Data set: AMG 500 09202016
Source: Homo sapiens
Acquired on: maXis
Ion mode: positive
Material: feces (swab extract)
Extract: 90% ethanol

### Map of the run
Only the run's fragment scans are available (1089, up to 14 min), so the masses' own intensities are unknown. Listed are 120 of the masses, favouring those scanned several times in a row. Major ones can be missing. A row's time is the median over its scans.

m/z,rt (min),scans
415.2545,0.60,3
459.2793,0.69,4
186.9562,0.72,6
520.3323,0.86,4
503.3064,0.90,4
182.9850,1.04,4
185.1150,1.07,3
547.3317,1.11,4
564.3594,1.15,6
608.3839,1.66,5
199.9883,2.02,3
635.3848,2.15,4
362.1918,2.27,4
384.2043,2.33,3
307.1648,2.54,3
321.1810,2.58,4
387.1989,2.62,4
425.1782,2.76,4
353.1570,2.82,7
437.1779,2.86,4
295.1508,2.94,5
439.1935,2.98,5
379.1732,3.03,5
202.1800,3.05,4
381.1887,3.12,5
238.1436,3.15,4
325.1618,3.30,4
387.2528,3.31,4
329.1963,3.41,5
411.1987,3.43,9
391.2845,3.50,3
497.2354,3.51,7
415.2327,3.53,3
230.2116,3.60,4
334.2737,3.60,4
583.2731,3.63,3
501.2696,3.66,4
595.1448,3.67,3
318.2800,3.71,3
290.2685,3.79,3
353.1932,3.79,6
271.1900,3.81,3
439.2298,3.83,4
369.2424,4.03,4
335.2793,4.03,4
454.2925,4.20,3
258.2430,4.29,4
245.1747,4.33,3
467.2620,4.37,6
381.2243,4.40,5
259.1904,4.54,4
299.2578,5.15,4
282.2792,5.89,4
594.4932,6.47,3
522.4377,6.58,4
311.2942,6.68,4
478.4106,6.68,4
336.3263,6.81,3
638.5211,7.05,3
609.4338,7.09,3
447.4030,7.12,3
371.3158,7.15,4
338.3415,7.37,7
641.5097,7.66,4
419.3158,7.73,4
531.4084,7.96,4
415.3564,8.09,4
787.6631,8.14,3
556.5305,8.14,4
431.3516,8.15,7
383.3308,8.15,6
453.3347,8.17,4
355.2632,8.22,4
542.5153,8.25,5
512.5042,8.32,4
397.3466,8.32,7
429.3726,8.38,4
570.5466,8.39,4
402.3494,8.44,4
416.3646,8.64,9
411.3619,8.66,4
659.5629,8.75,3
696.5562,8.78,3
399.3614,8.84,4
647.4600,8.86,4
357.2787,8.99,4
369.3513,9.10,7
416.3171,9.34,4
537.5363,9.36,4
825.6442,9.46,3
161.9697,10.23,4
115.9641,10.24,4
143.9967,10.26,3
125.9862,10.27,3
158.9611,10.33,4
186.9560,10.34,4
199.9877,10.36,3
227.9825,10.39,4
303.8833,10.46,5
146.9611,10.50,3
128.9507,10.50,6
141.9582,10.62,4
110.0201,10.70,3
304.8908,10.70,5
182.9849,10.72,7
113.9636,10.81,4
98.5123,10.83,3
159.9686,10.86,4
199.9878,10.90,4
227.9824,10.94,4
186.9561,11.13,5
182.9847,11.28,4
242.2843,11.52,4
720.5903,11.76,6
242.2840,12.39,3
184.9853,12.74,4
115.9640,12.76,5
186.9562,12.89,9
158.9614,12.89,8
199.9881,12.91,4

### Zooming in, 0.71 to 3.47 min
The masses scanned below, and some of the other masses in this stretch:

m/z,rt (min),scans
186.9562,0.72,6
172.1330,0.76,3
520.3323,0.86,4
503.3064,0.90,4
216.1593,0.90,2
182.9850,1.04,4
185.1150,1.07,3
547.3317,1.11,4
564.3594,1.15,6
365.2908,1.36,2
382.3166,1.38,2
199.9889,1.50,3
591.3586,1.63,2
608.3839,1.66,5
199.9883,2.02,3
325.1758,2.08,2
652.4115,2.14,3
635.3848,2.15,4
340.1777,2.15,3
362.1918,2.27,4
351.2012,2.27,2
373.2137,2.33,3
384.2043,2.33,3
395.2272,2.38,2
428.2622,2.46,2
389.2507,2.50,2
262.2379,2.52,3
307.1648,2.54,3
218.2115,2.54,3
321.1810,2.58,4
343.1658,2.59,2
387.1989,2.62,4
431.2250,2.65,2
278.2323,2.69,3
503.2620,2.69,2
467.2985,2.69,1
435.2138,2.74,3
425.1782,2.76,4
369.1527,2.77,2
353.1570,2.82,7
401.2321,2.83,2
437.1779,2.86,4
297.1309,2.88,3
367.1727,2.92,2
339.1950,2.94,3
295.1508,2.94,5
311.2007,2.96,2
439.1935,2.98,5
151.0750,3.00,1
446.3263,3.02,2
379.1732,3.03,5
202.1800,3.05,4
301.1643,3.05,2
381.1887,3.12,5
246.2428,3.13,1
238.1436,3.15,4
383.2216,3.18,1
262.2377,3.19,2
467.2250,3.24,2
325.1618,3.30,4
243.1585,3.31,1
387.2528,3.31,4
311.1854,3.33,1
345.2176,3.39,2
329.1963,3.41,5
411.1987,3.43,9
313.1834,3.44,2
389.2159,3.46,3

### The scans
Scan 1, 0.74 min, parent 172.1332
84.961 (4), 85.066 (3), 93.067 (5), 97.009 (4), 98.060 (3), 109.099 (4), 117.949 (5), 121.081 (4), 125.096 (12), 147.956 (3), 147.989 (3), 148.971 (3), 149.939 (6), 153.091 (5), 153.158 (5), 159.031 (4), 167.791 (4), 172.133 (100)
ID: C9H18NO2+; most likely C9H17NO2 as [M+H]+. No structure assigned.

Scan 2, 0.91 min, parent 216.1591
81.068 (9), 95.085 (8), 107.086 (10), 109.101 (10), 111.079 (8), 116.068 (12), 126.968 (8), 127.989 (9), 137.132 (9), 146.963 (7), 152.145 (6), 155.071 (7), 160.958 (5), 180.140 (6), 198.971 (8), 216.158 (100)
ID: Best ion formula, uncertain: C11H22NO3+. This scan alone may not settle the call.

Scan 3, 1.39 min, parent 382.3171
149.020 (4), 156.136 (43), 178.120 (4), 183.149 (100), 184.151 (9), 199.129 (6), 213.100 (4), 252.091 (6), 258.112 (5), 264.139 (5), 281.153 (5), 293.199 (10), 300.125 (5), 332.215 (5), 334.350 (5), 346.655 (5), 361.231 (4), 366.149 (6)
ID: Best ion formula, uncertain: C20H40N5O2+. This ion alone may not settle the call.
Peaks:
m/z 183.149 C10H19N2O+

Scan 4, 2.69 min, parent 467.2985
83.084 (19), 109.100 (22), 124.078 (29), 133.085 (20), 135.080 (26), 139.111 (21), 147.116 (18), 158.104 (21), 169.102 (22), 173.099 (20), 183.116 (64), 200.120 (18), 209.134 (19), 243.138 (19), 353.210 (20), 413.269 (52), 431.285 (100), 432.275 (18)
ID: Small ions: 169.102 C13H13+.

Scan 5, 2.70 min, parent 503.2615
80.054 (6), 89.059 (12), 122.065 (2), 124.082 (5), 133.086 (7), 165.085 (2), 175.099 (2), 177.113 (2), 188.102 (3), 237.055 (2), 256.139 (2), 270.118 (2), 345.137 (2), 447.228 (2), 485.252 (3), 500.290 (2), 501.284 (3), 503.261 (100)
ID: Best ion formula, uncertain: C26H40NaO8+. This ion alone may not settle the call.

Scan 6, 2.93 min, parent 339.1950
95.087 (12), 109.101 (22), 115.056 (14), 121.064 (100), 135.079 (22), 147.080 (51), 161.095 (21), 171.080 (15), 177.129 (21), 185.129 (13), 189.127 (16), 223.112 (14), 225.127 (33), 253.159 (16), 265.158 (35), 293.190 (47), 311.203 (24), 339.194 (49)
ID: Ion formula C22H27O3+; adduct and structure open.
Peaks:
m/z 109.101 C8H13+
m/z 147.080 C10H11O+
m/z 161.095 C11H13O+
m/z 171.080 C12H11O+
m/z 189.127 C13H17O+
m/z 223.112 C16H15O+
m/z 225.127 C16H17O+
m/z 253.159 C18H21O+ loss of C4H6O2
m/z 265.158 C19H21O+ loss of C3H6O2
m/z 293.190 C21H25O+ loss of CH2O2
m/z 311.203 C21H27O2+ loss of CO
m/z 339.194 C22H27O3+ precursor

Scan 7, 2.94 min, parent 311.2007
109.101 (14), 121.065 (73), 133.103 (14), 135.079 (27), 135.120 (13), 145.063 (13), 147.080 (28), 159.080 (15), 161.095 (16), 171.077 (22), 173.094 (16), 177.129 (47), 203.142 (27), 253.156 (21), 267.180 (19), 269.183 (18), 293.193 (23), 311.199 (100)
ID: Ion formula C21H27O2+; adduct and structure open. Possibly formed in the source.

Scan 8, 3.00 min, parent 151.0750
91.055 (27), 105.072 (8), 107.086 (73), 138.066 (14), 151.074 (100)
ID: C9H11O2+; most likely C9H10O2 as [M+H]+. No structure assigned.
Candidates for C9H10O2 [M+H]+, with the chance of each:
Hydrocinnamic acid, O=C(O)CCc1ccccc1 0.36
2,4-dimethylbenzoic acid, Cc1ccc(C(=O)O)c(C)c1 0.04
3,5-dimethylbenzoic acid, Cc1cc(C)cc(C(=O)O)c1 0.03
other 0.57
Peaks:
m/z 91.055 C7H7+ loss of C2H4O2
m/z 107.086 C8H11+ loss of CO2
m/z 151.074 C9H11O2+ precursor

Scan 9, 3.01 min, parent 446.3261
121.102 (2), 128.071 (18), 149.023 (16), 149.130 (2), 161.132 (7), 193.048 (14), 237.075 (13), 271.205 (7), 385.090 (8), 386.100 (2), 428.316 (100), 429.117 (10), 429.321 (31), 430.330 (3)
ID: Ion formula C27H44NO4+; adduct and structure open. Likely class: Steroids and steroid derivatives.
Peaks:
m/z 128.071 C6H10NO2+
m/z 149.023 C8H5O3+
m/z 161.132 C12H17+
m/z 271.205 C19H27O+
m/z 428.316 C27H42NO3+ loss of H2O

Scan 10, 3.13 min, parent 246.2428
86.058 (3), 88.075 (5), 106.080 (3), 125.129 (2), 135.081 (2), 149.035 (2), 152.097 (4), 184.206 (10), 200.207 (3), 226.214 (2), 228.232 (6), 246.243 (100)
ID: Ion formula C14H32NO2+; adduct and structure open.
Peaks:
m/z 88.075 C4H10NO+
m/z 184.206 C12H26N+ loss of C2H6O2
m/z 228.232 C14H30NO+ loss of H2O
m/z 246.243 C14H32NO2+ precursor

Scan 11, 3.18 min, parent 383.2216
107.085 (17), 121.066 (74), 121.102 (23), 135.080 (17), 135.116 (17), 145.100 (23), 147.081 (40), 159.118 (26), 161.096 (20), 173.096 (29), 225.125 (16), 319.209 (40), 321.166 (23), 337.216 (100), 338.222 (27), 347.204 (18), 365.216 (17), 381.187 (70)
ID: Ion formula C24H31O4+; adduct and structure open.
Candidates, with the chance of each:
CC(C=CC(=O)O)C1CCC2C3C(O)CC4=CC(=O)C=CC4(C)C3CC(O)C12C as [M+H-H2O]+ 0.10
CC(C=CC(=O)O)C1CCC2C3CCC4=CC(=O)C=CC4(C)C3CC(=O)C12C as [M+H]+ (in silico) 0.09
other 0.81
Peaks:
m/z 107.085 C8H11+
m/z 121.066 C8H9O+
m/z 121.102 C9H13+
m/z 135.080 C9H11O+
m/z 135.116 C10H15+
m/z 147.081 C10H11O+
m/z 161.096 C11H13O+
m/z 173.096 C12H13O+
m/z 337.216 C23H29O2+ loss of CH2O2

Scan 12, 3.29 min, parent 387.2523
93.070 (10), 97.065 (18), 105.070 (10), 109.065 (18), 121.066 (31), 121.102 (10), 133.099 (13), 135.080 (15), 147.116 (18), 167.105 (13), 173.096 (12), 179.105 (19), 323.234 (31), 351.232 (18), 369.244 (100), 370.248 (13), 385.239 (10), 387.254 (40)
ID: C24H35O4+; most likely C24H34O4 as [M+H]+. No structure assigned.
Candidates for C24H34O4 [M+H]+, with the chance of each:
3,12-Dioxochol-4-en-24-oic Acid, CC(CCC(=O)O)C1CCC2C3CCC4=CC(=O)CCC4(C)C3CC(=O)C12C 0.37
1,7-Dioxo-5beta-chol-2-en-24-oic acid, CC(CCC(=O)O)C1CCC2C3C(=O)CC4CC=CC(=O)C4(C)C3CCC12C 0.03
CC(CCC(=O)O)C1CCC2C3C(=O)CC4=CC(=O)CCC4(C)C3CCC12C (in silico) 0.03
CC(CCC(=O)O)C1CCC2C3CCC4=CC(=O)CCC4(C)C3C(=O)CC12C (in silico) 0.03
other 0.54
Peaks:
m/z 93.070 C7H9+
m/z 97.065 C6H9O+
m/z 105.070 C8H9+
m/z 109.065 C7H9O+
m/z 121.066 C8H9O+
m/z 121.102 C9H13+
m/z 135.080 C9H11O+
m/z 173.096 C12H13O+
m/z 179.105 C11H15O2+
m/z 351.232 C24H31O2+ loss of 2 H2O
m/z 369.244 C24H33O3+ loss of H2O
m/z 387.254 C24H35O4+ precursor

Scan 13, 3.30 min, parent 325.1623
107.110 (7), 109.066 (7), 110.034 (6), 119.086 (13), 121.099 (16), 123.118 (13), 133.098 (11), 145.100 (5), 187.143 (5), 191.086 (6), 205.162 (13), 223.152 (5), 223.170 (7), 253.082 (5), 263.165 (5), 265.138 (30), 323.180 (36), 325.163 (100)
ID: Best ion formula, uncertain: C15H26NaO6+.

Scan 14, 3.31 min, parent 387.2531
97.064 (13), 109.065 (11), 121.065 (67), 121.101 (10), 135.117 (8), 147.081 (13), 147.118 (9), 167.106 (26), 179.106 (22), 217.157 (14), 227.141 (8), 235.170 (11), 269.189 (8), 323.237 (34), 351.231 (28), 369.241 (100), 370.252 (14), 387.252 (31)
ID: Ion formula C24H35O4+; adduct and structure open. This scan alone may not settle the call.
Peaks:
m/z 97.064 C6H9O+
m/z 109.065 C7H9O+
m/z 121.065 C8H9O+
m/z 121.101 C9H13+
m/z 135.117 C10H15+
m/z 147.081 C10H11O+
m/z 167.106 C10H15O2+
m/z 179.106 C11H15O2+
m/z 235.170 C15H23O2+
m/z 269.189 C19H25O+
m/z 323.237 C23H31O+ loss of CH2O2 + H2O
m/z 351.231 C24H31O2+ loss of 2 H2O
m/z 369.241 C24H33O3+ loss of H2O
m/z 370.252 C24H34O3+•
m/z 387.252 C24H35O4+ precursor

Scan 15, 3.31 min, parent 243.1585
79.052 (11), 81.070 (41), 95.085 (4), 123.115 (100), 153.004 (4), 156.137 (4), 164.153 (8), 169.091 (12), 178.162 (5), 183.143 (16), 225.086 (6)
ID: Ion formula C13H23O4+; adduct and structure open. This scan alone may not settle the call. Some main peaks are unassigned, so the spectrum may be mixed.

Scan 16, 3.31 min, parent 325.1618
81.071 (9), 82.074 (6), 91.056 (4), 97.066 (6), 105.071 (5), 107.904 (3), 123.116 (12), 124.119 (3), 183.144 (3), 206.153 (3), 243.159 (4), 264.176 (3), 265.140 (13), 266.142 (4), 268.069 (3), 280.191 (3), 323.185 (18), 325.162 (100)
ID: Best ion formula, uncertain: C15H26NaO6+.

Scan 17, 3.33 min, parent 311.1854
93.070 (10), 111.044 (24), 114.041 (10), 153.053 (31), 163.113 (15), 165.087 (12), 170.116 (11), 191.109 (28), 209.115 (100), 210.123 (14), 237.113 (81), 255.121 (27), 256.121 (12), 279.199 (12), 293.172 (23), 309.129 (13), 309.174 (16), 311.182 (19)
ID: Best ion formula, uncertain: C17H27O5+. This scan alone may not settle the call.

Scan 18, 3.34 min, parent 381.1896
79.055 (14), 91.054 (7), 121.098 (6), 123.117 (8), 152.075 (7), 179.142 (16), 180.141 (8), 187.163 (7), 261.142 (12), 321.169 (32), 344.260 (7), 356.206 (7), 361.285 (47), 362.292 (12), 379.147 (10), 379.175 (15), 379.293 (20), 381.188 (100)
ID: Ion formula C18H30NaO7+; adduct and structure open. This scan alone may not settle the call.

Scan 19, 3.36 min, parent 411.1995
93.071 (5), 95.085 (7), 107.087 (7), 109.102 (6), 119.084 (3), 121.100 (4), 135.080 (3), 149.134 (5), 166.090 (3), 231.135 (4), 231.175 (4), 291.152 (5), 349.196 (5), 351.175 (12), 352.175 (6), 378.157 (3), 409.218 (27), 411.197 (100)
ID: Best ion formula, uncertain: C19H32NaO8+.

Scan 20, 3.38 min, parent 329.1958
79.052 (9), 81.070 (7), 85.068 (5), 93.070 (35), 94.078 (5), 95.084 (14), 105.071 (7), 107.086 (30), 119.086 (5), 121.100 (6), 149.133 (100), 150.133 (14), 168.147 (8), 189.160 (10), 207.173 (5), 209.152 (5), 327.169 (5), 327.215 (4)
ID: C17H29O6+; most likely C17H28O6 as [M+H]+. No structure assigned.
Peaks:
m/z 81.070 C6H9+
m/z 93.070 C7H9+
m/z 107.086 C8H11+
m/z 119.086 C9H11+
m/z 149.133 C11H17+
m/z 209.152 C13H21O2+

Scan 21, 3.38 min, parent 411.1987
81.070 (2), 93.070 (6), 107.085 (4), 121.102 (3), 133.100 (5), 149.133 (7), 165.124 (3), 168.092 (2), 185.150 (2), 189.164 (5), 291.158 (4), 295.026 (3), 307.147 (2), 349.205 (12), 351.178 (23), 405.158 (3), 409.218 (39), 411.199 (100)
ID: C19H32NaO8+; most likely C19H32O8 as [M+Na]+. No structure assigned.

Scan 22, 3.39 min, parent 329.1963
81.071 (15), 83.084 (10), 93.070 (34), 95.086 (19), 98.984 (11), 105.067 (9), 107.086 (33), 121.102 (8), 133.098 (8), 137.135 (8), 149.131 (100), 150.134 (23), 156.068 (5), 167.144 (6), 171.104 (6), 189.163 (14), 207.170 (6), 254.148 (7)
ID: Ion formula C17H29O6+; adduct and structure open. This scan alone may not settle the call.

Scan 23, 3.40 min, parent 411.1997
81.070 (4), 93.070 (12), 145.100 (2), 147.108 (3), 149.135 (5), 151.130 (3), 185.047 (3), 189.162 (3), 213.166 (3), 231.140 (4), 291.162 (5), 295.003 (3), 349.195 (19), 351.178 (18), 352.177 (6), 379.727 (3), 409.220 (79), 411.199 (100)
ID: Ion formula C19H32NaO8+; adduct and structure open. This scan alone may not settle the call.

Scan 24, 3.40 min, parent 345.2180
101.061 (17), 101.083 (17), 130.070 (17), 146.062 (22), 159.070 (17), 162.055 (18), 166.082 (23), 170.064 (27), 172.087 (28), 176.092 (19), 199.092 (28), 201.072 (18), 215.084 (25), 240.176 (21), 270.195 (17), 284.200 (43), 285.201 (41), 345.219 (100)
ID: Best ion formula, uncertain: C20H29N2O3+. This scan alone may not settle the call. Some main peaks are unassigned, so the spectrum may be mixed.

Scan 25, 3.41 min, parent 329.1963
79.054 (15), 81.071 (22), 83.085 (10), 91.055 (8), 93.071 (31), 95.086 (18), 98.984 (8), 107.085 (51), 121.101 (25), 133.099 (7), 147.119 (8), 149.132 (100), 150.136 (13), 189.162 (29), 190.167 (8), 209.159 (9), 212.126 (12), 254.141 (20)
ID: C17H29O6+; most likely C17H28O6 as [M+H]+. No structure assigned. Likely class: Carboxylic acids and derivatives.
Peaks:
m/z 79.054 C6H7+
m/z 81.071 C6H9+
m/z 83.085 C6H11+
m/z 91.055 C7H7+
m/z 93.071 C7H9+
m/z 95.086 C7H11+
m/z 107.085 C8H11+
m/z 121.101 C9H13+
m/z 149.132 C11H17+

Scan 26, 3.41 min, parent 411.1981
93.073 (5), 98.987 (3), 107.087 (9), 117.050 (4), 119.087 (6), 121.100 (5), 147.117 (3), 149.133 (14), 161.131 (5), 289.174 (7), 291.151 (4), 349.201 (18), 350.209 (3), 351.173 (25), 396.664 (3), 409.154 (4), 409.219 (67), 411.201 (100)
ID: Ion formula C19H32NaO8+; adduct and structure open. This scan alone may not settle the call.

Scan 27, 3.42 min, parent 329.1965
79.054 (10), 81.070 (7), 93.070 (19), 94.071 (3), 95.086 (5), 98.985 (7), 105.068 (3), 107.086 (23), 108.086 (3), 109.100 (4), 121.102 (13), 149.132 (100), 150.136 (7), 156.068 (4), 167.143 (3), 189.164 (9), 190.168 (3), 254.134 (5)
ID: C17H29O6+; most likely C17H28O6 as [M+H]+. No structure assigned.
Peaks:
m/z 79.054 C6H7+
m/z 81.070 C6H9+
m/z 93.070 C7H9+
m/z 95.086 C7H11+
m/z 107.086 C8H11+
m/z 121.102 C9H13+
m/z 149.132 C11H17+
m/z 189.164 C14H21+

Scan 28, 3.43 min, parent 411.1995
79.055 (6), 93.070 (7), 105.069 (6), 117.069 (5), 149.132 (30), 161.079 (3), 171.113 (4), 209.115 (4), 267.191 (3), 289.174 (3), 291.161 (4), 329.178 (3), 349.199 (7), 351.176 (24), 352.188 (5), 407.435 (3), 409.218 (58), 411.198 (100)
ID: C19H32NaO8+; most likely C19H32O8 as [M+Na]+. No structure assigned.
Peaks:
m/z 93.070 C7H9+
m/z 105.069 C8H9+
m/z 117.069 C9H9+
m/z 149.132 C11H17+
m/z 209.115 C10H18NaO3+
m/z 291.161 C17H23O4+
m/z 349.199 C18H30NaO5+ loss of CH2O3
m/z 351.176 C17H28NaO6+ loss of C2H4O2
m/z 411.198 C19H32NaO8+ precursor

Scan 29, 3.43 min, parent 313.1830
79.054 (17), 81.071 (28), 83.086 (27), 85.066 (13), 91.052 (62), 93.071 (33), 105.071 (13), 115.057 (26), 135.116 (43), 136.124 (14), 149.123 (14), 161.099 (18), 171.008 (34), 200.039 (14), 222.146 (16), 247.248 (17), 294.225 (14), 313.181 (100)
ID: Best ion formula, uncertain: C17H29O3S+.

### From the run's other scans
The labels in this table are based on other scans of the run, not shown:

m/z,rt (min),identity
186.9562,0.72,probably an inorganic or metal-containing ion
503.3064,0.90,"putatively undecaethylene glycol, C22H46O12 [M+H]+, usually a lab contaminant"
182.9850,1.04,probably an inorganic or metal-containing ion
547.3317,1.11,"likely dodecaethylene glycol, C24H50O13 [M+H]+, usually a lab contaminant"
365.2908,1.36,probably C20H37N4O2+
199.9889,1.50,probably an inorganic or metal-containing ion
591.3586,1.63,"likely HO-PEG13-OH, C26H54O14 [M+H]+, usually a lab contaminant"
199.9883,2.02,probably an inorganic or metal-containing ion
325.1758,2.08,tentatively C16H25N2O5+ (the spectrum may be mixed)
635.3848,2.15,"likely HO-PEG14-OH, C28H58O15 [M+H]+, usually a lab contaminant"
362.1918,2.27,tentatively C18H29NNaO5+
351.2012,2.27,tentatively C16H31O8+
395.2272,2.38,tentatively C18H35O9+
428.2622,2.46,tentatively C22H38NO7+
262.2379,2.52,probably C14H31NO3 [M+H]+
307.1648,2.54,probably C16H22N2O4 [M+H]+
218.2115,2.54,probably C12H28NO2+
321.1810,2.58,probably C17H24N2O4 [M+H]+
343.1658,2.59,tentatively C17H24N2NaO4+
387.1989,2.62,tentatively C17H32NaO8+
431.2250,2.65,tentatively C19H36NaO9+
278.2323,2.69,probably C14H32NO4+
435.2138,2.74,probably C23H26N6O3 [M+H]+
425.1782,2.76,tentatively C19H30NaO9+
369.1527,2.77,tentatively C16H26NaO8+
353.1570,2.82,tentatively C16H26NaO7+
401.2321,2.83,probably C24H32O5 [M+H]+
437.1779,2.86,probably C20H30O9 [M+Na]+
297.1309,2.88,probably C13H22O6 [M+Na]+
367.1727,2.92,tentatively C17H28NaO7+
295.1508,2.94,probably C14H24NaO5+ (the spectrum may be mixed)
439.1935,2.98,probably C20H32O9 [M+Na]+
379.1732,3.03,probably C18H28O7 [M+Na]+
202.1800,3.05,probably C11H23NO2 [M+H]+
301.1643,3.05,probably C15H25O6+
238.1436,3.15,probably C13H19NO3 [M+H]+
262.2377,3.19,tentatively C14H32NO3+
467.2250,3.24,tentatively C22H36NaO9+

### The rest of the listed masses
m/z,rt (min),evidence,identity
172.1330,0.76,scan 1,probably C9H17NO2 [M+H]+
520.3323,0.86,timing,"probably [M+NH4]+ of the molecule that gives 503.3064 (putatively undecaethylene glycol), usually a lab contaminant"
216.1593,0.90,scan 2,tentatively C11H22NO3+
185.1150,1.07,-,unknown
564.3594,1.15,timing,"probably [M+NH4]+ of the molecule that gives 547.3317 (likely dodecaethylene glycol), usually a lab contaminant"
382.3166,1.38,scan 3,tentatively C20H40N5O2+
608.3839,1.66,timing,"probably [M+NH4]+ of the molecule that gives 591.3586 (likely HO-PEG13-OH), usually a lab contaminant"
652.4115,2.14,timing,"probably [M+NH4]+ of the molecule that gives 635.3848 (likely HO-PEG14-OH), usually a lab contaminant"
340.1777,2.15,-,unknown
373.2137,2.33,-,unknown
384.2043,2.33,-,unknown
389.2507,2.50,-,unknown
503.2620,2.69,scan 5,tentatively C26H40NaO8+
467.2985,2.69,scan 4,unknown
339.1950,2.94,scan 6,C22H27O3+
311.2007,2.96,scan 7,probably C21H27O2+
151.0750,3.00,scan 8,probably C9H10O2 [M+H]+
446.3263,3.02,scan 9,C27H44NO4+
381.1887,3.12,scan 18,probably C18H30NaO7+
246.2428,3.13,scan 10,C14H32NO2+
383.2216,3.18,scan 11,C24H31O4+
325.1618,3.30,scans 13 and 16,tentatively C15H26NaO6+
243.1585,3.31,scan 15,probably C13H23O4+ (the spectrum may be mixed)
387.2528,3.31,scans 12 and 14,probably C24H34O4 [M+H]+
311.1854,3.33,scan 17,tentatively C17H27O5+
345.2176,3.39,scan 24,tentatively C20H29N2O3+ (the spectrum may be mixed)
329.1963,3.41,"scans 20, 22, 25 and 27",probably C17H28O6 [M+H]+
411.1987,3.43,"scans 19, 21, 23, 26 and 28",probably C19H32O8 [M+Na]+
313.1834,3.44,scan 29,tentatively C17H29O3S+
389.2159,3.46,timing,probably [M+H]+ of the molecule that gives 411.1987 (C19H32O8)

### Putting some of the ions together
- At 0.90 min, 2 masses probably come from one molecule, putatively undecaethylene glycol (C22H46O12), usually a lab contaminant: 503.3064 [M+H]+ and 520.3323 [M+NH4]+.
- At 1.11 min, 2 masses probably come from one molecule, likely dodecaethylene glycol (C24H50O13), usually a lab contaminant: 547.3317 [M+H]+ and 564.3594 [M+NH4]+.
- At 1.63 min, 2 masses probably come from one molecule, likely HO-PEG13-OH (C26H54O14), usually a lab contaminant: 591.3586 [M+H]+ and 608.3839 [M+NH4]+.
- At 2.15 min, 2 masses probably come from one molecule, likely HO-PEG14-OH (C28H58O15), usually a lab contaminant: 635.3848 [M+H]+ and 652.4115 [M+NH4]+.
- At 3.43 min, 2 masses probably come from one molecule, C19H32O8: 411.1987 [M+Na]+ and 389.2159 [M+H]+.